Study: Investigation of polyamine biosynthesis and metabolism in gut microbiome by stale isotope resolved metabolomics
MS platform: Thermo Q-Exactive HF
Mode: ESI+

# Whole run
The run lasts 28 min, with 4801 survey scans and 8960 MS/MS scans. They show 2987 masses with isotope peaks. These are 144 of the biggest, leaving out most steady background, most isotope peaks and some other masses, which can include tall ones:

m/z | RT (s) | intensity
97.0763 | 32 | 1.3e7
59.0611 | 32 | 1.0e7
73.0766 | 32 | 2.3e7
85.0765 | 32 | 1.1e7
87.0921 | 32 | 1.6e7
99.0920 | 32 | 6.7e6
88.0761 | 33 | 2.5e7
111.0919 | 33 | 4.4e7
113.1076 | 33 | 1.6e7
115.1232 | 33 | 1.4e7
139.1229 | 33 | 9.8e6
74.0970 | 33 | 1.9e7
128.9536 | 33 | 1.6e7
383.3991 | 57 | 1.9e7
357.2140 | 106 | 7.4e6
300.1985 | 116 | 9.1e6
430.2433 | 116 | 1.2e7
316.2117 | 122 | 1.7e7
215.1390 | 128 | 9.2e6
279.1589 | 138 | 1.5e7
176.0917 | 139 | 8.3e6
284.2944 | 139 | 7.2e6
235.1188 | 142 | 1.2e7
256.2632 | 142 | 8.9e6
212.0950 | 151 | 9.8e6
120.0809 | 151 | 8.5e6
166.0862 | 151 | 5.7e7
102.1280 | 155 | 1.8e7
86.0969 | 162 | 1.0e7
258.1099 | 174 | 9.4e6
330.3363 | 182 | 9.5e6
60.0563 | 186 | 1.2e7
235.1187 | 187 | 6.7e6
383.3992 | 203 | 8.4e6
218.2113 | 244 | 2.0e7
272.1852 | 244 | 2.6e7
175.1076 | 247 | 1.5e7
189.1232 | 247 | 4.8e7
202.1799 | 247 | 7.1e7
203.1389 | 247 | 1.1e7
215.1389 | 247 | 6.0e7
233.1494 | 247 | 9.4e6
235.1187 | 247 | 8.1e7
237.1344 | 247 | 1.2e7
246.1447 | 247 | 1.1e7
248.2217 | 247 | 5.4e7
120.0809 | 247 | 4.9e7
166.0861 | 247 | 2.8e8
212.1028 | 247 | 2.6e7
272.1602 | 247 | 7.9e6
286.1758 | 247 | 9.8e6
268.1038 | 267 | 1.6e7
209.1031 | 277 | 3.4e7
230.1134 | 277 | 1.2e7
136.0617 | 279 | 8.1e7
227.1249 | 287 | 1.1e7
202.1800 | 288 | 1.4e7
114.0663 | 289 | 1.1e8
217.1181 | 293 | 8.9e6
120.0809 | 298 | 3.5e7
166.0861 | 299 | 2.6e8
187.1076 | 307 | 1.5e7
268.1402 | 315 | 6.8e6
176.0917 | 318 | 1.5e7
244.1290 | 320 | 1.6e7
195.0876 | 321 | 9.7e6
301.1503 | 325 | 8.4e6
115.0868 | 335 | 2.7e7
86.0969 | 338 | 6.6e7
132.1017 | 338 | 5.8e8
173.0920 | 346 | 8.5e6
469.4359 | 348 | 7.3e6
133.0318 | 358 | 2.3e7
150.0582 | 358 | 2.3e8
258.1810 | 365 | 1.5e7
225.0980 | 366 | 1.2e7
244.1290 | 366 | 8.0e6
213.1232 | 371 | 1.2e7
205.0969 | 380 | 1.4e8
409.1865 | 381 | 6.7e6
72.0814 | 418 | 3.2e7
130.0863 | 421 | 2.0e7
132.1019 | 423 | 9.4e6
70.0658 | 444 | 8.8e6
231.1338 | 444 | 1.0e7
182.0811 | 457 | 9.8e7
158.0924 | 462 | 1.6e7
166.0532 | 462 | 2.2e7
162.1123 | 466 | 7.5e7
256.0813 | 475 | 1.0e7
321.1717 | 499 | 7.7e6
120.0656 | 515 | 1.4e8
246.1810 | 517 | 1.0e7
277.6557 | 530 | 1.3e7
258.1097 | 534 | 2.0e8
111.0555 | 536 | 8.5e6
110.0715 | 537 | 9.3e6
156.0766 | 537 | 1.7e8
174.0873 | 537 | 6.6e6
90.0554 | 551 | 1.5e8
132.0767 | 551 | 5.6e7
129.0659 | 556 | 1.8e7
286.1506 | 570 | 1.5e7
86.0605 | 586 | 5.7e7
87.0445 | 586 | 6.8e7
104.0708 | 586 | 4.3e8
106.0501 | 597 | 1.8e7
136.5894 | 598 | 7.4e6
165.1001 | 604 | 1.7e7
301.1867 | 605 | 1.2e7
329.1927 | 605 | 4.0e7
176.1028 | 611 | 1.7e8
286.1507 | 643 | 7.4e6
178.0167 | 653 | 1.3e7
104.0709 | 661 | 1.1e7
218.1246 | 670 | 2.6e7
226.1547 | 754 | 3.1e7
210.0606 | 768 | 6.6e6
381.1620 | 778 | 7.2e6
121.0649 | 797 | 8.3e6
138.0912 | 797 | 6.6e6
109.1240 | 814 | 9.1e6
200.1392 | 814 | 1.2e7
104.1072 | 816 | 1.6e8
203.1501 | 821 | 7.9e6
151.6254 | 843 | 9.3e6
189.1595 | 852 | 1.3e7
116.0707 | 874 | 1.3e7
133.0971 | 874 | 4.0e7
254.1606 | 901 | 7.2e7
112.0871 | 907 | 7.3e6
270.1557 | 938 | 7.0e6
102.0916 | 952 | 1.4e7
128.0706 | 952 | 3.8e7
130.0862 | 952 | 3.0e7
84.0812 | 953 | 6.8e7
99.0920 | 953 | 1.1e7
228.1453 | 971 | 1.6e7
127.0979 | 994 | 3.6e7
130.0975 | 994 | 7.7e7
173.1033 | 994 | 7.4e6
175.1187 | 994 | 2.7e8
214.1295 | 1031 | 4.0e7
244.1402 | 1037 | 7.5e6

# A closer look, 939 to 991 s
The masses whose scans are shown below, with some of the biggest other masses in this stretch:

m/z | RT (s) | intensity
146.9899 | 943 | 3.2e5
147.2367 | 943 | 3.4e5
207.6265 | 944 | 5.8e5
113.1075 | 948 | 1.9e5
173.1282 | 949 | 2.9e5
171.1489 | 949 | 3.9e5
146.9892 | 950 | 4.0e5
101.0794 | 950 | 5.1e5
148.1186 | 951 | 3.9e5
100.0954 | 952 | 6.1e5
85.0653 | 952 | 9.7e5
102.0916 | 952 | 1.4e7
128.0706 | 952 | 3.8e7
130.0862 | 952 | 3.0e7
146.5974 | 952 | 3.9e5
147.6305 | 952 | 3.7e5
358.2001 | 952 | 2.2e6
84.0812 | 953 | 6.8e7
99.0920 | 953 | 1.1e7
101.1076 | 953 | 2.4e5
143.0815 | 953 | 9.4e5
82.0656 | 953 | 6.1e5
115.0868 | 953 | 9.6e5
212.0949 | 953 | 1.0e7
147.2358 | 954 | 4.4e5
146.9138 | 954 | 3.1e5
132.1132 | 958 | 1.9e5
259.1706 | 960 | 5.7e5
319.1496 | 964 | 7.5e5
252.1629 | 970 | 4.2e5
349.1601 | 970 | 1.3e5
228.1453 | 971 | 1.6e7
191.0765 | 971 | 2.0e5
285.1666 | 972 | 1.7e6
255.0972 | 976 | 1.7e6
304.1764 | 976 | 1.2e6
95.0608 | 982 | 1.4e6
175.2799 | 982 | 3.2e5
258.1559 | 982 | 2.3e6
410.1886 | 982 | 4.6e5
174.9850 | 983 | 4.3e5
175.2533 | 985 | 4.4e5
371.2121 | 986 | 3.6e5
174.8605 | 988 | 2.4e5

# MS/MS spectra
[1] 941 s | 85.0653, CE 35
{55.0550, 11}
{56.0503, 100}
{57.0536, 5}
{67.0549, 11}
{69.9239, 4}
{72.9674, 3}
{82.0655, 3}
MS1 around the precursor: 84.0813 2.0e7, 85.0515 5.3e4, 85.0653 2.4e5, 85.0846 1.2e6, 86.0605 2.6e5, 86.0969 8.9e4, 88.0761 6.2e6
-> Fragments with one fitting formula: 67.0549 C5H7+. The spectrum may be mixed.

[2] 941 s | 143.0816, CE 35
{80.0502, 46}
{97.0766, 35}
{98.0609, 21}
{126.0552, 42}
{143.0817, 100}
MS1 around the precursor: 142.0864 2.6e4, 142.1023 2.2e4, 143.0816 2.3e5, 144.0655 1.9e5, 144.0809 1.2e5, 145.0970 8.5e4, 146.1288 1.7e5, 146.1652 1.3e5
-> Likely formula C6H10N2O2 ([M+H]+, ion C6H11N2O2+).
Candidates for C6H10N2O2 [M+H]+, with the chance of each:
- 5-iminopiperidine-2-carboxylic acid, N=C1CCC(C(=O)O)NC1 5%
- 2,6-diaminohex-4-ynoic acid, NCC#CCC(N)C(=O)O 5%
- none of these 90%
Peak formulas, by exact mass:
- 80.0502: C5H6N+
- 97.0766: C5H9N2+
- 98.0609: C5H8NO+
- 126.0552: C6H8NO2+
- 143.0817: precursor

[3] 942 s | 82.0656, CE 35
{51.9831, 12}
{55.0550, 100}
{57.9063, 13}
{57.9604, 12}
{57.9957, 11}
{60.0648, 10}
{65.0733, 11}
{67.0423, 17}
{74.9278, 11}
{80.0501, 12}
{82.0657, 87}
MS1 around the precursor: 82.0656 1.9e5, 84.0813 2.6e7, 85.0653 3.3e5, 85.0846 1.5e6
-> Precursor loses HCN to 55.0550. Fragments with one fitting formula: 80.0501 C5H6N+.

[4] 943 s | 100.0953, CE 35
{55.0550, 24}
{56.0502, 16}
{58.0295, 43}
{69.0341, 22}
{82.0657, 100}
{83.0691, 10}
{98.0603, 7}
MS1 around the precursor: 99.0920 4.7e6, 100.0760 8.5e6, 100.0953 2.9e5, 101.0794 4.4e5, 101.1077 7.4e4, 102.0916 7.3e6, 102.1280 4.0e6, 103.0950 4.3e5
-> Tentative composition C5H11N2+. What was isolated is the M+1 isotope of that ion. The spectrum may be mixed.

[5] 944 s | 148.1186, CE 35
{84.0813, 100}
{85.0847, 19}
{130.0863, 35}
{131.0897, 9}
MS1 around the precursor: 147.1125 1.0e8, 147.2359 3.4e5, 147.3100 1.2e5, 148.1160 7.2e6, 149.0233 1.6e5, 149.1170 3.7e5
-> No annotation.

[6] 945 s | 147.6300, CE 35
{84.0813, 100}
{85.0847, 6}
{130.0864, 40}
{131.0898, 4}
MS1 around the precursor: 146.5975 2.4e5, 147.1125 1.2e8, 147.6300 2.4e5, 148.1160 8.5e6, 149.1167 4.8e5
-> Unassigned. The spectrum may be mixed.

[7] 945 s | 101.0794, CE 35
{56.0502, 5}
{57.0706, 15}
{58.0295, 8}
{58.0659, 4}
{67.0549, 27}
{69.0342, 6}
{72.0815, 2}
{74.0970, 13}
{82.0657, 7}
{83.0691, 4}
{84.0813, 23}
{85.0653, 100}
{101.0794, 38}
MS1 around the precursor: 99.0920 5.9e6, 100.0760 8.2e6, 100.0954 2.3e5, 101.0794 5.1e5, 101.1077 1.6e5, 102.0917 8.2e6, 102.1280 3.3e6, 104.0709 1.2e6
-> No annotation.

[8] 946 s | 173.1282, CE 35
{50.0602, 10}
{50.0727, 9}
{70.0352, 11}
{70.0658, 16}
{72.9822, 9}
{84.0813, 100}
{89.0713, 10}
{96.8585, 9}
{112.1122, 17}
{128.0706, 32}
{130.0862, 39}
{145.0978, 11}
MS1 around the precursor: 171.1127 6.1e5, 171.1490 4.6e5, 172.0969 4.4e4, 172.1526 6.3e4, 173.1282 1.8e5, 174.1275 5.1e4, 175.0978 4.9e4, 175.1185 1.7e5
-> Likely formula C8H16N2O2 ([M+H]+, ion C8H17N2O2+).
Peak formulas, by exact mass:
- 70.0658: C4H8N+
- 84.0813: C5H10N+
- 89.0713: C3H9N2O+
- 112.1122: C7H14N+
- 128.0706: C6H10NO2+
- 130.0862: C6H12NO2+
- 145.0978: C6H13N2O2+

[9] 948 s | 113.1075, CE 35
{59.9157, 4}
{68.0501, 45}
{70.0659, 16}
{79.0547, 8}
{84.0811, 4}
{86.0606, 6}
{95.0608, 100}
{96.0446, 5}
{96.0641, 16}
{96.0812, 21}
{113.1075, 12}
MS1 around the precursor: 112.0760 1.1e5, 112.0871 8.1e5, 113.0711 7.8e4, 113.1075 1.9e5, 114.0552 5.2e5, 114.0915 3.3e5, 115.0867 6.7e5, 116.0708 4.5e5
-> Likely formula C6H12N2 ([M+H]+, ion C6H13N2+).

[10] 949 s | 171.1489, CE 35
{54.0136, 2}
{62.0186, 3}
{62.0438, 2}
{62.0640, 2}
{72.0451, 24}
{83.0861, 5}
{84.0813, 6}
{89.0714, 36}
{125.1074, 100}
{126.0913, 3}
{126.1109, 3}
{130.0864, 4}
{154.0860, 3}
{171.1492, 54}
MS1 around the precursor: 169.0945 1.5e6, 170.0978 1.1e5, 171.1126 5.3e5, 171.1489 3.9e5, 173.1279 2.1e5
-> Tentative composition C9H19N2O+. Possibly formed in the source. The spectrum may be mixed.
Peak formulas, by exact mass:
- 72.0451: C3H6NO+
- 83.0861: C6H11+
- 84.0813: C5H10N+
- 89.0714: C3H9N2O+
- 125.1074: C7H13N2+
- 171.1492: precursor

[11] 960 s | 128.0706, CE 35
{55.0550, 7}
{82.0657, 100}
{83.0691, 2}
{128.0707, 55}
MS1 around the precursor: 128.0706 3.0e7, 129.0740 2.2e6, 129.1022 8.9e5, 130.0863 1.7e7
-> Ion formula C6H10NO2+; adduct and structure open.
Candidates, with the chance of each:
- O=C(O)C1=NCCCC1 as [M+H]+ 8%
- Isoguvacine, O=C(O)C1=CCNCC1 as [M+H]+ 7%
- O=C(O)C1CCC(O)CN1 as [M+H-H2O]+ 4%
- 4-Methylene-proline, C=C1CNC(C(=O)O)C1 as [M+H]+ 4%
- none of these 77%
Peak formulas, by exact mass:
- 55.0550: C4H7+
- 82.0657: C5H8N+
- 128.0707: precursor

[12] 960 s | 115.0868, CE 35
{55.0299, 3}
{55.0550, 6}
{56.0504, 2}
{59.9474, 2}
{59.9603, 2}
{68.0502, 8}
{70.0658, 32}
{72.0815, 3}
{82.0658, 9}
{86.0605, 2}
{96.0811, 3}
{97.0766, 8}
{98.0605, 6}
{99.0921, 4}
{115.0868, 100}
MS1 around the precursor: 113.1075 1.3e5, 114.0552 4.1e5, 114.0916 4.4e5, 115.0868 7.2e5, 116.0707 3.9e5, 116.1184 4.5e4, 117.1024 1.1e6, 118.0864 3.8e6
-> Ion formula C5H11N2O+; adduct and structure open.
Candidates, with the chance of each:
- 3-aminopiperidin-2-one, NC1CCCNC1=O as [M+H]+ 18%
- Ornithine, NCCCC(N)C(=O)O as [M+H-H2O]+ 5%
- prolinamide, NC(=O)C1CCCN1 as [M+H]+ 3%
- none of these 74%
Peak formulas, by exact mass:
- 55.0299: C2H3N2+
- 55.0550: C4H7+
- 56.0504: C3H6N+
- 68.0502: C4H6N+
- 70.0658: C4H8N+
- 72.0815: C4H10N+
- 86.0605: C4H8NO+
- 97.0766: C5H9N2+
- 98.0605: C5H8NO+
- 115.0868: precursor

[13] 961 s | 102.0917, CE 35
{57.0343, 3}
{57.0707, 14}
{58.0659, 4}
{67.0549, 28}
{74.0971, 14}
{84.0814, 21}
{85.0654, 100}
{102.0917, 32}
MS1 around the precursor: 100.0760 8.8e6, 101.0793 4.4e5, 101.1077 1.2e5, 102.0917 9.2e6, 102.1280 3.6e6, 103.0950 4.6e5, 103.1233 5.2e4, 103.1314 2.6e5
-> Ion formula C5H12NO+; adduct and structure open.
Peak formulas, by exact mass:
- 57.0707: C4H9+
- 58.0659: C3H8N+
- 67.0549: C5H7+
- 74.0971: C4H12N+
- 84.0814: C5H10N+
- 85.0654: C5H9O+
- 102.0917: precursor

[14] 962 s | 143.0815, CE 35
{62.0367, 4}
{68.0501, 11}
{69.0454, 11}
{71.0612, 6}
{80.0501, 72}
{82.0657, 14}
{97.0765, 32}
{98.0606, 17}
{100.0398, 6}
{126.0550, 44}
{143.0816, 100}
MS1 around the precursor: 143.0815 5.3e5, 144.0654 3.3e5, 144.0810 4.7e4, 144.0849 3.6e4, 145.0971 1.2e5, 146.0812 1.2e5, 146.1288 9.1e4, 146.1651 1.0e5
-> Likely formula C6H10N2O2 ([M+H]+, ion C6H11N2O2+).
Candidates for C6H10N2O2 [M+H]+, with the chance of each:
- 5-iminopiperidine-2-carboxylic acid, N=C1CCC(C(=O)O)NC1 21%
- 4-iminopiperidine-2-carboxylic acid, N=C1CCNC(C(=O)O)C1 4%
- none of these 75%
Peak formulas, by exact mass:
- 68.0501: C4H6N+
- 69.0454: C3H5N2+
- 71.0612: C3H7N2+
- 80.0501: C5H6N+
- 82.0657: C5H8N+
- 97.0765: C5H9N2+
- 98.0606: C5H8NO+
- 100.0398: C4H6NO2+
- 126.0550: C6H8NO2+
- 143.0816: precursor

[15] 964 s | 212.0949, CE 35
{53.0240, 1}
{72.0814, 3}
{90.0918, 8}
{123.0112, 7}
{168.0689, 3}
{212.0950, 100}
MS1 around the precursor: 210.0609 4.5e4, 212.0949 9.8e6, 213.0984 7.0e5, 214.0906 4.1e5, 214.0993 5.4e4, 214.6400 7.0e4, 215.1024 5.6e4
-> Ion formula C7H18NO4S+; adduct and structure open. Likely class: Organic sulfonic acids and derivatives.
Peak formulas, by exact mass:
- 72.0814: C4H10N+
- 90.0918: C4H12NO+
- 123.0112: C3H7O3S+
- 168.0689: C5H14NO3S+
- 212.0950: precursor

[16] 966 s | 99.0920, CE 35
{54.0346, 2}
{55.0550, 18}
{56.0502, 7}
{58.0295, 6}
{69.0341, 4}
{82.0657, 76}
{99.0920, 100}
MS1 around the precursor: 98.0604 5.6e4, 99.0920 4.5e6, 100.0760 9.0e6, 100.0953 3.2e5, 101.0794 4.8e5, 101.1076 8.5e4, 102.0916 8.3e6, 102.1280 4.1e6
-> Ion formula C5H11N2+; adduct and structure open. Likely class: Organonitrogen compounds.
Candidates for C5H10N2 [M+H]+, with the chance of each:
- 5-aminopentanenitrile, N#CCCCCN 44%
- none of these 56%
Peak formulas, by exact mass:
- 55.0550: C4H7+
- 56.0502: C3H6N+
- 82.0657: C5H8N+
- 99.0920: precursor

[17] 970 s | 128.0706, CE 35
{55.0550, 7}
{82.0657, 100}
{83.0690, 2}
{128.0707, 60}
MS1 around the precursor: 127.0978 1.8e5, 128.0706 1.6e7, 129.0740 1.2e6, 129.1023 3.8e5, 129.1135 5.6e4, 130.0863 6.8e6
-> Ion formula C6H10NO2+; adduct and structure open.
Candidates, with the chance of each:
- O=C(O)C1=NCCCC1 as [M+H]+ 17%
- Isoguvacine, O=C(O)C1=CCNCC1 as [M+H]+ 7%
- O=C(O)C1CCC(O)CN1 as [M+H-H2O]+ 4%
- 4-Methylene-proline, C=C1CNC(C(=O)O)C1 as [M+H]+ 4%
- none of these 68%
Peak formulas, by exact mass:
- 55.0550: C4H7+
- 82.0657: C5H8N+
- 128.0707: precursor

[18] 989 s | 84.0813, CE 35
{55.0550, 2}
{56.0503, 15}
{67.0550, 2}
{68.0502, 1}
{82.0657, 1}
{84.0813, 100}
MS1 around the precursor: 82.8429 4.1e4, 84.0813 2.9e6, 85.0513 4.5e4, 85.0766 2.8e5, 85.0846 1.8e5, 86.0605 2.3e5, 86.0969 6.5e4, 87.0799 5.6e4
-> Precursor loses NH3 to 67.0550, C2H4 to 56.0503.

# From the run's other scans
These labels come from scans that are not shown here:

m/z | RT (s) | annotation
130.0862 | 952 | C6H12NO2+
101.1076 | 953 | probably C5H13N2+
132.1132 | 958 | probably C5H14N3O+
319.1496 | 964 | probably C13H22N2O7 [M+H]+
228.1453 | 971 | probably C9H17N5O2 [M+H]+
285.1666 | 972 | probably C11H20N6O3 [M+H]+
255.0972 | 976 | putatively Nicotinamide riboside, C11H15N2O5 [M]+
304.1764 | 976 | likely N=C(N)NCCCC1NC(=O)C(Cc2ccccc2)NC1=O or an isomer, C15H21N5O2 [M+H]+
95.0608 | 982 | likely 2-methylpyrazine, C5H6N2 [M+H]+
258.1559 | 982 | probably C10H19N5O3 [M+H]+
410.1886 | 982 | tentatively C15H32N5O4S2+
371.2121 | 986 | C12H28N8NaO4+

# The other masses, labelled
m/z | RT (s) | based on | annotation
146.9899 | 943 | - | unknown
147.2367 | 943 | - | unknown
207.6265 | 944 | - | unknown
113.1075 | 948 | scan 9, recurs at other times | probably C6H12N2 [M+H]+ (perhaps background, or a peak's tail)
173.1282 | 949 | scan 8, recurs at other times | probably C8H16N2O2 [M+H]+ (perhaps background, or a peak's tail)
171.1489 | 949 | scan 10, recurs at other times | tentatively C9H19N2O+ (the spectrum may be mixed) (perhaps background, or a peak's tail)
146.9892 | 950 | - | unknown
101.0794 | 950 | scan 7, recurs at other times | unknown (perhaps background, or a peak's tail)
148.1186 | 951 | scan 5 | unknown
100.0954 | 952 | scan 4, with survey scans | probably an isotope peak of 99.0920
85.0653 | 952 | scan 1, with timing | probably an in-source fragment of the molecule that gives 102.0916 (C5H12NO+)
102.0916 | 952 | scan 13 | C5H12NO+
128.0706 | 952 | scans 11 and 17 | C6H10NO2+
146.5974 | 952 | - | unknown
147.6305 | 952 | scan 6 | unknown
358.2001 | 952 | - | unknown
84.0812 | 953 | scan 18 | unknown
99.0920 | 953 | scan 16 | C5H11N2+
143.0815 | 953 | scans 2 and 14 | probably C6H10N2O2 [M+H]+
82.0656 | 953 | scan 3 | unknown
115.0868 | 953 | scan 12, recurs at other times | C5H11N2O+ (perhaps background, or a peak's tail)
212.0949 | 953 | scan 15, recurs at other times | C7H18NO4S+ (perhaps background, or a peak's tail)
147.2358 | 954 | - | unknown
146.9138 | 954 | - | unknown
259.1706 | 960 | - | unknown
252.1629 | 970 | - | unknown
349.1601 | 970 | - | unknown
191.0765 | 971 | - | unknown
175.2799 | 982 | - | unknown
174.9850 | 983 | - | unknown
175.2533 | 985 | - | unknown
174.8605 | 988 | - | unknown